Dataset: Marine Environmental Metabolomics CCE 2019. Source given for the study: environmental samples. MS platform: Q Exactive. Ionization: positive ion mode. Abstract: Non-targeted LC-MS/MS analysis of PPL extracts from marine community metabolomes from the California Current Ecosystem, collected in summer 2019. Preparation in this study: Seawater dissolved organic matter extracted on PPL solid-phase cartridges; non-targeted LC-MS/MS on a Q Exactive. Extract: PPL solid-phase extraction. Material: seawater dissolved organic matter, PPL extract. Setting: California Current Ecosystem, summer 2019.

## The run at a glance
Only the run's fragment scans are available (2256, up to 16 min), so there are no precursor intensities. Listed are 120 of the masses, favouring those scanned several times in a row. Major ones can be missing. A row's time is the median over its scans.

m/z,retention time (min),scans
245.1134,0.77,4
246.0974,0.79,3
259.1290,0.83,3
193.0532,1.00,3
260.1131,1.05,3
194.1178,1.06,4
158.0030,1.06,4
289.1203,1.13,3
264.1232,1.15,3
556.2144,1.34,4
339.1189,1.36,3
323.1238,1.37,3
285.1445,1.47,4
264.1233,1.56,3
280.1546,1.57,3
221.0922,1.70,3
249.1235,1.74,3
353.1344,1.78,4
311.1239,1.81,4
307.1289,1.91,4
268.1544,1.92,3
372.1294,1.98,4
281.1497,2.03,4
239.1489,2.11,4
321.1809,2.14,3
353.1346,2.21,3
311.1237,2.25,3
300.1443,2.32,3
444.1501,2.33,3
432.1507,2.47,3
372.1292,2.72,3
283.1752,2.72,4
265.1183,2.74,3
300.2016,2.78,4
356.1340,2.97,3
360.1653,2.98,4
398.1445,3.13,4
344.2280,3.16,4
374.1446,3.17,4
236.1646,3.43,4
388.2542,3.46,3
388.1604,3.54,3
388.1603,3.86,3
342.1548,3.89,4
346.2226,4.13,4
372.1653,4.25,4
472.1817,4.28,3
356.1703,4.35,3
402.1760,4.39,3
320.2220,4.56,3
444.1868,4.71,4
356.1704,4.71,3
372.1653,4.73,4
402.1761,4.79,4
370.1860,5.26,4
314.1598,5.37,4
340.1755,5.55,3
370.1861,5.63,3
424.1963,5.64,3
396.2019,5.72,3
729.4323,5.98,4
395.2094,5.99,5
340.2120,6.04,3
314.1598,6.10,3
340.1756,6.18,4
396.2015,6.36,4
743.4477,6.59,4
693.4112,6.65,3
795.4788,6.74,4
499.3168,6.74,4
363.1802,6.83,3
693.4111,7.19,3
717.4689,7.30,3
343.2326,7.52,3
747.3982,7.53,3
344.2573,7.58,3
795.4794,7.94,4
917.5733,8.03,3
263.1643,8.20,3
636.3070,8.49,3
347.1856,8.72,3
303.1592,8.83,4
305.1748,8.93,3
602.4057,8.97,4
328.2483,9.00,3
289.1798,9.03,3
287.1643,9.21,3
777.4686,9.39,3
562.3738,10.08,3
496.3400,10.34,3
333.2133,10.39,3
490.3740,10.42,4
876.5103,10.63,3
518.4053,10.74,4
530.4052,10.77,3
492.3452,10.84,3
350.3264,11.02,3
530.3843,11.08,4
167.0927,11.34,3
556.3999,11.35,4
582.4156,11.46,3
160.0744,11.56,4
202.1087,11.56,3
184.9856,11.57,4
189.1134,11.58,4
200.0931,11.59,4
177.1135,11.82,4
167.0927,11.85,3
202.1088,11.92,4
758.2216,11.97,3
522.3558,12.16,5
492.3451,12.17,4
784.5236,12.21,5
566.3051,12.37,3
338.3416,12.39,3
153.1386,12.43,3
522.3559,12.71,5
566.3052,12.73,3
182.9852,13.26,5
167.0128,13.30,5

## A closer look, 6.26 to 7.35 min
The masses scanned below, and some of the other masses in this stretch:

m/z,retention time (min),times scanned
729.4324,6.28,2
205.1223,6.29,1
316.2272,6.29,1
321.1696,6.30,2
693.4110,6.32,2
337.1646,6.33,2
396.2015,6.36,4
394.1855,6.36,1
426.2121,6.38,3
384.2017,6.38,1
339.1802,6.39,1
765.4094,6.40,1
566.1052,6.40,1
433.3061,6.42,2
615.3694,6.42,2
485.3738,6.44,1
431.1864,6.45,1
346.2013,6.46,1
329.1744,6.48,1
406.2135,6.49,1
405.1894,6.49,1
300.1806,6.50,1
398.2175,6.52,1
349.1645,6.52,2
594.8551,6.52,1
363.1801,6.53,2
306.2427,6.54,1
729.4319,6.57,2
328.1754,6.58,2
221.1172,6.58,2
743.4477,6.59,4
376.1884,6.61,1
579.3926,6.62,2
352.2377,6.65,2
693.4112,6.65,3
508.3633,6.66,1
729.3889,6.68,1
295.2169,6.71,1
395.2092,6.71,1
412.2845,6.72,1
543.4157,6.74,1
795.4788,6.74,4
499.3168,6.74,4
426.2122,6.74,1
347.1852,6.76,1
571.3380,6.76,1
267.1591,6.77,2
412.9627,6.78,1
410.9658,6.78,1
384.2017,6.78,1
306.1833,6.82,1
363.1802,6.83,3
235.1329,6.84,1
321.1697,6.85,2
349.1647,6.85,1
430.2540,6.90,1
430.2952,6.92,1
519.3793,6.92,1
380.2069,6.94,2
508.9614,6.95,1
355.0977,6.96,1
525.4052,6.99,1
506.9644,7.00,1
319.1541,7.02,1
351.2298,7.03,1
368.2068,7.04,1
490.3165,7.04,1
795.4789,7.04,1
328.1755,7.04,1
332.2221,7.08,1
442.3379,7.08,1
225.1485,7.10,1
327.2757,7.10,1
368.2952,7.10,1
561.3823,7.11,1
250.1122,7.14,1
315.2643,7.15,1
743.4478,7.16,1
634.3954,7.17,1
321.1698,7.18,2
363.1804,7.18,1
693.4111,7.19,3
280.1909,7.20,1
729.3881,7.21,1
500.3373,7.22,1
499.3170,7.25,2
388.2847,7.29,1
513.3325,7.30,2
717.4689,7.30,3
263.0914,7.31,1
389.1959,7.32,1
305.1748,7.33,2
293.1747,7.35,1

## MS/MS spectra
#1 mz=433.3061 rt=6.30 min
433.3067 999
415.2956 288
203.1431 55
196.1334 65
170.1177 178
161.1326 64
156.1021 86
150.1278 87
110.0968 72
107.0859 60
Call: Ion C25H41N2O4+, likely [M+H]+ of C25H40N2O4; structure open.
Assigned peaks: 107.0859 C8H11+; 110.0968 C7H12N+; 150.1278 C10H16N+; 156.1021 C8H14NO2+; 161.1326 C12H17+; 170.1177 C9H16NO2+; 196.1334 C11H18NO2+; 203.1431 C14H19O+; 415.2956 C25H39N2O3+; 433.3067 C25H41N2O4+ precursor

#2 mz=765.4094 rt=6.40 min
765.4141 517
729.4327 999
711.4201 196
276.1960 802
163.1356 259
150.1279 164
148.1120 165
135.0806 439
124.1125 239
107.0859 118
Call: Low-mass fragments fit 150.1279 C10H16N+, 135.0806 C9H11O+, 124.1125 C8H14N+, 107.0859 C8H11+.

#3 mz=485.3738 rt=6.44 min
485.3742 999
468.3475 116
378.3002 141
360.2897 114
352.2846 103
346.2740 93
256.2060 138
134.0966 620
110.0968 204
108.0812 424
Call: Ion C30H49N2O3+, likely [M+H]+ of C30H48N2O3; structure open.
Assigned peaks: 108.0812 C7H10N+; 110.0968 C7H12N+; 134.0966 C9H12N+; 256.2060 C18H26N+; 360.2897 C23H38NO2+; 468.3475 C30H46NO3+; 485.3742 C30H49N2O3+ precursor

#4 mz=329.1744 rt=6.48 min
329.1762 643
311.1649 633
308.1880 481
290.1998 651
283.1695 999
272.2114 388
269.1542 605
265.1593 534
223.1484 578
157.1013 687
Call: Ion C20H25O4+, likely [M+H]+ of C20H24O4; structure open.
Assigned peaks: 157.1013 C12H13+; 223.1484 C17H19+; 265.1593 C19H21O+; 269.1542 C18H21O2+; 283.1695 C19H23O2+; 311.1649 C20H23O3+; 329.1762 C20H25O4+ precursor

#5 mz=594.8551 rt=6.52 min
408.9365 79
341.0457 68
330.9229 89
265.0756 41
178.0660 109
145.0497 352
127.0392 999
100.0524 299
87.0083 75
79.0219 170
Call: Low-mass fragments fit 127.0392 C6H7O3+, 87.0083 C3H3O3+.

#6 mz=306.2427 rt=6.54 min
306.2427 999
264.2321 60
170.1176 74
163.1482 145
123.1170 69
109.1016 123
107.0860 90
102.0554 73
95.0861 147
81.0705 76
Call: The ion is C19H32NO2+.
Assigned peaks: 81.0705 C6H9+; 95.0861 C7H11+; 102.0554 C4H8NO2+; 107.0860 C8H11+; 109.1016 C8H13+; 123.1170 C9H15+; 163.1482 C12H19+; 170.1176 C9H16NO2+; 306.2427 C19H32NO2+ precursor

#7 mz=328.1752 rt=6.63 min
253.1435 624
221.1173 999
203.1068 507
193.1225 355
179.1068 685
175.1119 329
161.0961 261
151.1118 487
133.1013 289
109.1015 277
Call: The ion is C16H26NO6+.
Assigned peaks: 109.1015 C8H13+; 151.1118 C10H15O+; 161.0961 C11H13O+; 175.1119 C12H15O+; 179.1068 C11H15O2+; 193.1225 C12H17O2+; 203.1068 C13H15O2+; 221.1173 C13H17O3+; 253.1435 C14H21O4+

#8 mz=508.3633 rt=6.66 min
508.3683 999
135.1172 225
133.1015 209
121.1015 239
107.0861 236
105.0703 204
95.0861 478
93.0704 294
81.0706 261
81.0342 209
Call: The ion is C29H50NO6+.
Assigned peaks: 81.0342 C5H5O+; 81.0706 C6H9+; 93.0704 C7H9+; 95.0861 C7H11+; 105.0703 C8H9+; 107.0861 C8H11+; 121.1015 C9H13+; 135.1172 C10H15+; 508.3683 C29H50NO6+ precursor

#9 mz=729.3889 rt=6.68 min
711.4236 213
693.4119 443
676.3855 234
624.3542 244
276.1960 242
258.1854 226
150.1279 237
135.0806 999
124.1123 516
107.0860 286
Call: Low-mass fragments fit 150.1279 C10H16N+, 135.0806 C9H11O+, 124.1123 C8H14N+, 107.0860 C8H11+.

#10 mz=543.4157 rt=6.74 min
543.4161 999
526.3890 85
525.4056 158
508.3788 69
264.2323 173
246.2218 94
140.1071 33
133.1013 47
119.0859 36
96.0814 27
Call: The ion is C33H55N2O4+.
Assigned peaks: 96.0814 C6H10N+; 119.0859 C9H11+; 140.1071 C8H14NO+; 246.2218 C17H28N+; 264.2323 C17H30NO+; 508.3788 C33H50NO3+; 525.4056 C33H53N2O3+; 543.4161 C33H55N2O4+ precursor

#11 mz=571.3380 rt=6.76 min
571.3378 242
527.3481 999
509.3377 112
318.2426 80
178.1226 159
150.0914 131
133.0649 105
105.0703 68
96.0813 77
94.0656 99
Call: Ion C32H47N2O7+, likely [M+H]+ of C32H46N2O7; structure open.
Assigned peaks: 94.0656 C6H8N+; 96.0813 C6H10N+; 105.0703 C8H9+; 133.0649 C9H9O+; 150.0914 C9H12NO+; 178.1226 C11H16NO+; 509.3377 C31H45N2O4+; 527.3481 C31H47N2O5+; 571.3378 C32H47N2O7+ precursor

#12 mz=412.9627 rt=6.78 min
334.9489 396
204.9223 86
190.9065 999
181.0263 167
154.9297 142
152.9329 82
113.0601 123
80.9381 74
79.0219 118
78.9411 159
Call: Likely inorganic or metal-containing ion.

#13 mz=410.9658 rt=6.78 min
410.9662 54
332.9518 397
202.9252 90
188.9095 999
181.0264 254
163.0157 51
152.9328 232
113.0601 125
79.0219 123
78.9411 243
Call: Likely inorganic or metal-containing ion.

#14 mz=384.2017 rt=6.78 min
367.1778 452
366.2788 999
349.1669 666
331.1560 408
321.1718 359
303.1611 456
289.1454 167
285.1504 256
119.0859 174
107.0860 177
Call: Ion C19H30NO7+, likely [M+NH4]+ of C19H26O7; structure open.
Assigned peaks: 107.0860 C8H11+; 119.0859 C9H11+; 285.1504 C18H21O3+; 289.1454 C17H21O4+; 303.1611 C18H23O4+; 321.1718 C18H25O5+; 331.1560 C19H23O5+; 349.1669 C19H25O6+; 367.1778 C19H27O7+

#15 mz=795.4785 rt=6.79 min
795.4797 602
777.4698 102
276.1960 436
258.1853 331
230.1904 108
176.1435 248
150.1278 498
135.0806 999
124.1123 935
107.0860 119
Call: Losses from the precursor: H2O to 777.4698. Low-mass fragments fit 150.1278 C10H16N+, 135.0806 C9H11O+, 124.1123 C8H14N+, 107.0860 C8H11+.

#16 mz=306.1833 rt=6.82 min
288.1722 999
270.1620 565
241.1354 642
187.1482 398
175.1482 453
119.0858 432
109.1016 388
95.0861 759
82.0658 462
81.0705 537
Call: Low-mass fragments fit 119.0858 C9H11+, 109.1016 C8H13+, 95.0861 C7H11+, 82.0658 C5H8N+, 81.0705 C6H9+.

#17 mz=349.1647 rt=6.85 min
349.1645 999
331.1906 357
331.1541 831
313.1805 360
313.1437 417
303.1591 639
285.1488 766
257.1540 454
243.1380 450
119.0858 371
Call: Comes out with scan 14, and the two masses fit one molecule, C19H26O7, as [M+NH4]+ there and [M+H-H2O]+ here. That would make the ion C19H25O6+.
Assigned peaks: 119.0858 C9H11+; 243.1380 C16H19O2+; 257.1540 C17H21O2+; 285.1488 C18H21O3+; 303.1591 C18H23O4+; 313.1437 C19H21O4+; 331.1541 C19H23O5+; 349.1645 C19H25O6+ precursor

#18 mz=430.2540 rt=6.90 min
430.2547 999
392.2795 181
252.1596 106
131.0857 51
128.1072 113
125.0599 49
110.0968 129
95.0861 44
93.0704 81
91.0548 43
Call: Low-mass fragments fit 131.0857 C10H11+, 128.1072 C7H14NO+, 125.0599 C7H9O2+, 110.0968 C7H12N+, 95.0861 C7H11+, 93.0704 C7H9+, 91.0548 C7H7+. Possible markers: 91.0548 (benzyl or tropylium).

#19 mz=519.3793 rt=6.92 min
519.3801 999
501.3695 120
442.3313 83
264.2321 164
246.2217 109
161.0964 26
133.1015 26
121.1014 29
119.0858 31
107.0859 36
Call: The ion is C30H51N2O5+.
Assigned peaks: 107.0859 C8H11+; 119.0858 C9H11+; 121.1014 C9H13+; 161.0964 C11H13O+; 246.2217 C17H28N+; 501.3695 C30H49N2O4+; 519.3801 C30H51N2O5+ precursor

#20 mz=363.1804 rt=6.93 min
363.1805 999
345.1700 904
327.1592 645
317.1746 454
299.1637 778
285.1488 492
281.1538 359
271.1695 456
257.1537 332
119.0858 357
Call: Ion C20H27O6+, likely [M+H]+ of C20H26O6; structure open.
Assigned peaks: 119.0858 C9H11+; 257.1537 C17H21O2+; 271.1695 C18H23O2+; 281.1538 C19H21O2+; 285.1488 C18H21O3+; 327.1592 C20H23O4+; 345.1700 C20H25O5+; 363.1805 C20H27O6+ precursor

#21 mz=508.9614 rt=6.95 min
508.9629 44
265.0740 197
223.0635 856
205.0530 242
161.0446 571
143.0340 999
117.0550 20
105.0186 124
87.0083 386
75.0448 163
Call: Low-mass fragments fit 105.0186 C3H5O4+, 87.0083 C3H3O3+, 75.0448 C3H7O2+.

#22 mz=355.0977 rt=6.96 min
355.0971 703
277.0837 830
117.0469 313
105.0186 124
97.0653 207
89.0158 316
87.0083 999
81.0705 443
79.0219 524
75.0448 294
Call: Low-mass fragments fit 105.0186 C3H5O4+, 97.0653 C6H9O+, 87.0083 C3H3O3+, 81.0705 C6H9+, 75.0448 C3H7O2+.

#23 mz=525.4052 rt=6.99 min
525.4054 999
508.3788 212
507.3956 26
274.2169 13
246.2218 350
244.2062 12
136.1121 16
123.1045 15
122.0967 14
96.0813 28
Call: The ion is C33H53N2O3+.
Assigned peaks: 96.0813 C6H10N+; 136.1121 C9H14N+; 246.2218 C17H28N+; 507.3956 C33H51N2O2+; 508.3788 C33H50NO3+; 525.4054 C33H53N2O3+ precursor

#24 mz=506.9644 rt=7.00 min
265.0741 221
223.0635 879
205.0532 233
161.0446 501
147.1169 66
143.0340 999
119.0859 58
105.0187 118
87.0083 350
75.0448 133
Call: Low-mass fragments fit 147.1169 C11H15+, 119.0859 C9H11+, 105.0187 C3H5O4+, 87.0083 C3H3O3+, 75.0448 C3H7O2+.

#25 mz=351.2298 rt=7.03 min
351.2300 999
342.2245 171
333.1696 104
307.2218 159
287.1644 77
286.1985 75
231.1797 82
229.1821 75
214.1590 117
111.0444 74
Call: Low-mass fragments fit 111.0444 C6H7O2+.

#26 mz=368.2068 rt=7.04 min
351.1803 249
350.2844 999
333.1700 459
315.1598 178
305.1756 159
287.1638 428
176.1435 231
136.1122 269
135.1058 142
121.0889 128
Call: The ion is C19H30NO6+.
Assigned peaks: 176.1435 C12H18N+; 305.1756 C18H25O4+; 315.1598 C19H23O4+; 333.1700 C19H25O5+; 351.1803 C19H27O6+

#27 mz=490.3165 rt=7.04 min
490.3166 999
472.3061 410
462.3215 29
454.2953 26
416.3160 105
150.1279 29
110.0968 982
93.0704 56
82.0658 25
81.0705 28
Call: The ion is C28H44NO6+.
Assigned peaks: 93.0704 C7H9+; 110.0968 C7H12N+; 416.3160 C26H42NO3+; 472.3061 C28H42NO5+; 490.3166 C28H44NO6+ precursor

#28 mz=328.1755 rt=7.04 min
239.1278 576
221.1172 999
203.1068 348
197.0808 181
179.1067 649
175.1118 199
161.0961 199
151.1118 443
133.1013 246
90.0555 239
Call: The ion is C16H26NO6+.
Assigned peaks: 151.1118 C10H15O+; 161.0961 C11H13O+; 175.1118 C12H15O+; 179.1067 C11H15O2+; 197.0808 C10H13O4+; 203.1068 C13H15O2+; 221.1172 C13H17O3+; 239.1278 C13H19O4+

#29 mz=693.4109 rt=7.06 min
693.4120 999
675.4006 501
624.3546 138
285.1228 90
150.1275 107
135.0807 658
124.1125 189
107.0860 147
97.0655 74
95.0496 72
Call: Tentative formulas, best first: C40H57N2O8+ 0.69; C32H61N4O10S+ 0.13. The first would be C40H56N2O8 as [M+H]+. Under C40H57N2O8+: peaks explained: 675.4006 C40H55N2O7+, 624.3546 C36H50NO8+, 150.1275 C10H16N+, 135.0807 C9H11O+, 124.1125 C8H14N+, 107.0860 C8H11+, 97.0655 C6H9O+, 95.0496 C6H7O+.

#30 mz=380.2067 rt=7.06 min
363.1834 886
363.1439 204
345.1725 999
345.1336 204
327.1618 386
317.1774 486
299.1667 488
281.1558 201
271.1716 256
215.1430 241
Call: Ion C20H30NO6+, likely [M+NH4]+ of C20H26O6; structure open.

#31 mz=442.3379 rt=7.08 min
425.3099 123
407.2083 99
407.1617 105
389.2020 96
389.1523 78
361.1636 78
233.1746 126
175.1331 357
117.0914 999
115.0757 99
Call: [M+NH4]+ of C21H44O8; a weak lead is PPG (7), CC(O)COC(C)COC(C)COC(C)COC(C)COC(C)COC(C)CO or something close to it. Class: Organooxygen compounds. A better scan would help confirm this.
Structure candidates for C21H44O8 [M+NH4]+, most likely first: PPG (7), CC(O)COC(C)COC(C)COC(C)COC(C)COC(C)COC(C)CO: 0.20; CC(O)COCC(C)OCC(C)OCC(C)OCC(C)OCC(C)OCC(C)O: 0.03; OCCCOCCCOCCCOCCCOCCCOCCCOCCCO: 0.03; other: 0.74
Assigned peaks: 115.0757 C6H11O2+; 117.0914 C6H13O2+; 175.1331 C9H19O3+

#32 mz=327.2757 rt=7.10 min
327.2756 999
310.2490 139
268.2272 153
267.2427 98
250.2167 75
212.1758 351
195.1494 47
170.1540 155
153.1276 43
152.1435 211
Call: Ion C17H35N4O2+, likely [M+H]+ of C17H34N4O2; structure open.
Assigned peaks: 152.1435 C10H18N+; 153.1276 C10H17O+; 170.1540 C10H20NO+; 195.1494 C11H19N2O+; 212.1758 C11H22N3O+; 250.2167 C16H28NO+; 310.2490 C17H32N3O2+; 327.2756 C17H35N4O2+ precursor

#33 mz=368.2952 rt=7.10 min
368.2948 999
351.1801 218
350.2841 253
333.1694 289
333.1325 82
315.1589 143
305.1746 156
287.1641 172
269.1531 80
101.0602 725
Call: Low-mass fragments fit 101.0602 C5H9O2+.

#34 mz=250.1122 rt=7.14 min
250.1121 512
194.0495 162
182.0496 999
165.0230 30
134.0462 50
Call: [M+H]+ of C11H15N5S; best candidate, uncertain: N-(3-methylbut-2-enyl)-2-methylsulfanyl-7H-purin-6-amine, CSc1nc(NCC=C(C)C)c2[nH]cnc2n1.
Structure candidates for C11H15N5S [M+H]+, most likely first: N-(3-methylbut-2-enyl)-2-methylsulfanyl-7H-purin-6-amine, CSc1nc(NCC=C(C)C)c2[nH]cnc2n1: 0.61; other: 0.39
Assigned peaks: 134.0462 C5H4N5+; 182.0496 C6H8N5S+; 194.0495 C7H8N5S+; 250.1121 C11H16N5S+ precursor

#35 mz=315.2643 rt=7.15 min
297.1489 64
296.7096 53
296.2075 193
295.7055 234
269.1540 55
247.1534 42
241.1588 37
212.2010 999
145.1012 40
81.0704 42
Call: The ion is C17H35N2O3+.
Structure candidates for C17H34N2O3 [M+H]+, most likely first: 2-[3-(decanoylamino)propyl-dimethylazaniumyl]acetate, CCCCCCCCCC(=O)NCCC[N+](C)(C)CC(=O)[O-]: 0.16; other: 0.84
Assigned peaks: 81.0704 C6H9+; 212.2010 C13H26NO+

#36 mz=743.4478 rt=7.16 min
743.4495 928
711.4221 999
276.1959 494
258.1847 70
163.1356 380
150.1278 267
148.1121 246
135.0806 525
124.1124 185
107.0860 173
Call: Tentative formulas, best first: C41H63N2O10+ 0.58. The first would be C41H62N2O10 as [M+H]+. Under C41H63N2O10+: assigned ions: 711.4221 C40H59N2O9+, 276.1959 C17H26NO2+, 150.1278 C10H16N+, 148.1121 C10H14N+, 135.0806 C9H11O+, 124.1124 C8H14N+, 107.0860 C8H11+.

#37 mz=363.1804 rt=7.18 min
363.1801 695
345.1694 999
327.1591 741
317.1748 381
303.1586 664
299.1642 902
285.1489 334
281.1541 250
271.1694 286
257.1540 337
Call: Ion C20H27O6+, likely [M+H]+ of C20H26O6; structure open.
Assigned peaks: 257.1540 C17H21O2+; 271.1694 C18H23O2+; 281.1541 C19H21O2+; 285.1489 C18H21O3+; 317.1748 C19H25O4+; 327.1591 C20H23O4+; 363.1801 C20H27O6+ precursor

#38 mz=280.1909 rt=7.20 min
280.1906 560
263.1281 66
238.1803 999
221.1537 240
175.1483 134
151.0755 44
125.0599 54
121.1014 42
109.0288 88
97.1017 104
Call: The ion is C16H26NO3+.
Assigned peaks: 97.1017 C7H13+; 109.0288 C6H5O2+; 121.1014 C9H13+; 125.0599 C7H9O2+; 151.0755 C9H11O2+; 175.1483 C13H19+; 221.1537 C14H21O2+; 238.1803 C14H24NO2+; 280.1906 C16H26NO3+ precursor

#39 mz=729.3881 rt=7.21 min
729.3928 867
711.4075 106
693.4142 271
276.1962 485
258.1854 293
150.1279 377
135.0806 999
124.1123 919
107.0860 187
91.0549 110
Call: Losses from the precursor: HCl to 693.4142. Low-mass fragments fit 150.1279 C10H16N+, 135.0806 C9H11O+, 124.1123 C8H14N+, 107.0860 C8H11+, 91.0549 C7H7+.

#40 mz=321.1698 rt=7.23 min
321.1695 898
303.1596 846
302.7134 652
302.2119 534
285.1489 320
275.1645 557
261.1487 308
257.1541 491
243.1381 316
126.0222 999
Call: Ion C18H25O5+, likely [M+H]+ of C18H24O5; structure open.
Assigned peaks: 243.1381 C16H19O2+; 257.1541 C17H21O2+; 261.1487 C16H21O3+; 275.1645 C17H23O3+; 285.1489 C18H21O3+; 303.1596 C18H23O4+; 321.1695 C18H25O5+ precursor

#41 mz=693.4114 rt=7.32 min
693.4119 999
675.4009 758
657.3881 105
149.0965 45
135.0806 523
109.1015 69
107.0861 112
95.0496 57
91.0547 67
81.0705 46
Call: Tentative formulas, best first: C40H57N2O8+ 0.78. The first would be C40H56N2O8 as [M+H]+. Under C40H57N2O8+: fragment formulas: 675.4009 C40H55N2O7+, 149.0965 C10H13O+, 135.0806 C9H11O+, 109.1015 C8H13+, 107.0861 C8H11+, 95.0496 C6H7O+, 91.0547 C7H7+, 81.0705 C6H9+.

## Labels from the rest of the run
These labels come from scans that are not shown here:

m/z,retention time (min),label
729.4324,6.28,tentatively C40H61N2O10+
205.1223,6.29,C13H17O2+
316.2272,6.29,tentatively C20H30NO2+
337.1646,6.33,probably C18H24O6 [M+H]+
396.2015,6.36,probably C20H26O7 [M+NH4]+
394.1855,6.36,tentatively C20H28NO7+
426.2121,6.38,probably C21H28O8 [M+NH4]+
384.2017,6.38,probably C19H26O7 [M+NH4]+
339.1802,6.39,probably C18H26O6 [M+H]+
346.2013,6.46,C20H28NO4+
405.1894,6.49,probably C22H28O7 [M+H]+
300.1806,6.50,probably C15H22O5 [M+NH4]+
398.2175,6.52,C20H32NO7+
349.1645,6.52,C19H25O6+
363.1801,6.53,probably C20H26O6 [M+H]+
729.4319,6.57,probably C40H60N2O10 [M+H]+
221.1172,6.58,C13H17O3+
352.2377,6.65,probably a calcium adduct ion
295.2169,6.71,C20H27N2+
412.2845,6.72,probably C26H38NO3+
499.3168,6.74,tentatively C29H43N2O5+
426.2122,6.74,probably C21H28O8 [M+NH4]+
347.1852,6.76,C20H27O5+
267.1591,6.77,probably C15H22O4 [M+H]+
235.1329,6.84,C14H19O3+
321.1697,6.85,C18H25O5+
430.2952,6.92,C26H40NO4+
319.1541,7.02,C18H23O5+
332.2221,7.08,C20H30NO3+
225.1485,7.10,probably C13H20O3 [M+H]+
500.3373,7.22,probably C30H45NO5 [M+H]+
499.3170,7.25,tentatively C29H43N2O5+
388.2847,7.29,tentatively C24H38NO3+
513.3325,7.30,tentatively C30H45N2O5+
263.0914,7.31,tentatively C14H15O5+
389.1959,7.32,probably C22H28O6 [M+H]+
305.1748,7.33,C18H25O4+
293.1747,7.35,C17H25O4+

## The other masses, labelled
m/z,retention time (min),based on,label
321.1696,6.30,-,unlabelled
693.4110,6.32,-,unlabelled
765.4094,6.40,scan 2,unlabelled
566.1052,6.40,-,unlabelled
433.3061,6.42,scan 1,probably C25H40N2O4 [M+H]+
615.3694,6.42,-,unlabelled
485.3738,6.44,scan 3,probably C30H48N2O3 [M+H]+
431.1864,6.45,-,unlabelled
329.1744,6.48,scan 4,probably C20H24O4 [M+H]+
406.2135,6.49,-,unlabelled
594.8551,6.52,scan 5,unlabelled
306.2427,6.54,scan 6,C19H32NO2+
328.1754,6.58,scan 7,C16H26NO6+
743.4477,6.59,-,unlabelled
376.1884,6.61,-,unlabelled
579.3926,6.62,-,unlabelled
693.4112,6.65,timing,probably [M+H-2H2O]+ of the molecule that gives 729.4319 (C40H60N2O10)
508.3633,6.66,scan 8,C29H50NO6+
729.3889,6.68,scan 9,unlabelled
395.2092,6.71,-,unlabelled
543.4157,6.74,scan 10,C33H55N2O4+
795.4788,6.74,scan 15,unlabelled
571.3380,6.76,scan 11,probably C32H46N2O7 [M+H]+
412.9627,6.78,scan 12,probably an inorganic or metal-containing ion
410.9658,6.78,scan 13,probably an inorganic or metal-containing ion
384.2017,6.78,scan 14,probably C19H26O7 [M+NH4]+
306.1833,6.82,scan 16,unlabelled
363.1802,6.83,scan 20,probably C20H26O6 [M+H]+
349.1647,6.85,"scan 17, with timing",probably [M+H-H2O]+ of the molecule that gives 384.2017 (C19H26O7)
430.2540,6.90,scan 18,unlabelled
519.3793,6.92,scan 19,C30H51N2O5+
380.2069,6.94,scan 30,probably C20H26O6 [M+NH4]+
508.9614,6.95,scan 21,unlabelled
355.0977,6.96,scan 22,unlabelled
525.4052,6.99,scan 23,C33H53N2O3+
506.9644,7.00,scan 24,unlabelled
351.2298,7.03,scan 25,unlabelled
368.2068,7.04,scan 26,C19H30NO6+
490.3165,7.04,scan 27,C28H44NO6+
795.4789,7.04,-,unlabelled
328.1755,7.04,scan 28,C16H26NO6+
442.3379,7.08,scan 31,"tentatively PPG (7) or an isomer, C21H44O8 [M+NH4]+, usually a lab contaminant"
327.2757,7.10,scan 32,probably C17H34N4O2 [M+H]+
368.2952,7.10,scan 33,unlabelled
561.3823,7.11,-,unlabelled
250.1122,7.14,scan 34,"tentatively N-(3-methylbut-2-enyl)-2-methylsulfanyl-7H-purin-6-amine, C11H15N5S [M+H]+"
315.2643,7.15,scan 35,C17H35N2O3+
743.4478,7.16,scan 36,unlabelled
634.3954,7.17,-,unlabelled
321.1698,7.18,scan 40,probably C18H24O5 [M+H]+
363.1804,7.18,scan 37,probably C20H26O6 [M+H]+
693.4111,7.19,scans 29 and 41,unlabelled
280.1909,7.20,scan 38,C16H26NO3+
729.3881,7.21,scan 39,unlabelled
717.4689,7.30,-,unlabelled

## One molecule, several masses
- At 6.57 min, 2 masses probably come from one molecule, C40H60N2O10: 729.4319 [M+H]+ and 693.4112 [M+H-2H2O]+.
- At 6.78 min, 2 masses probably come from one molecule, C19H26O7: 384.2017 [M+NH4]+ and 349.1647 [M+H-H2O]+.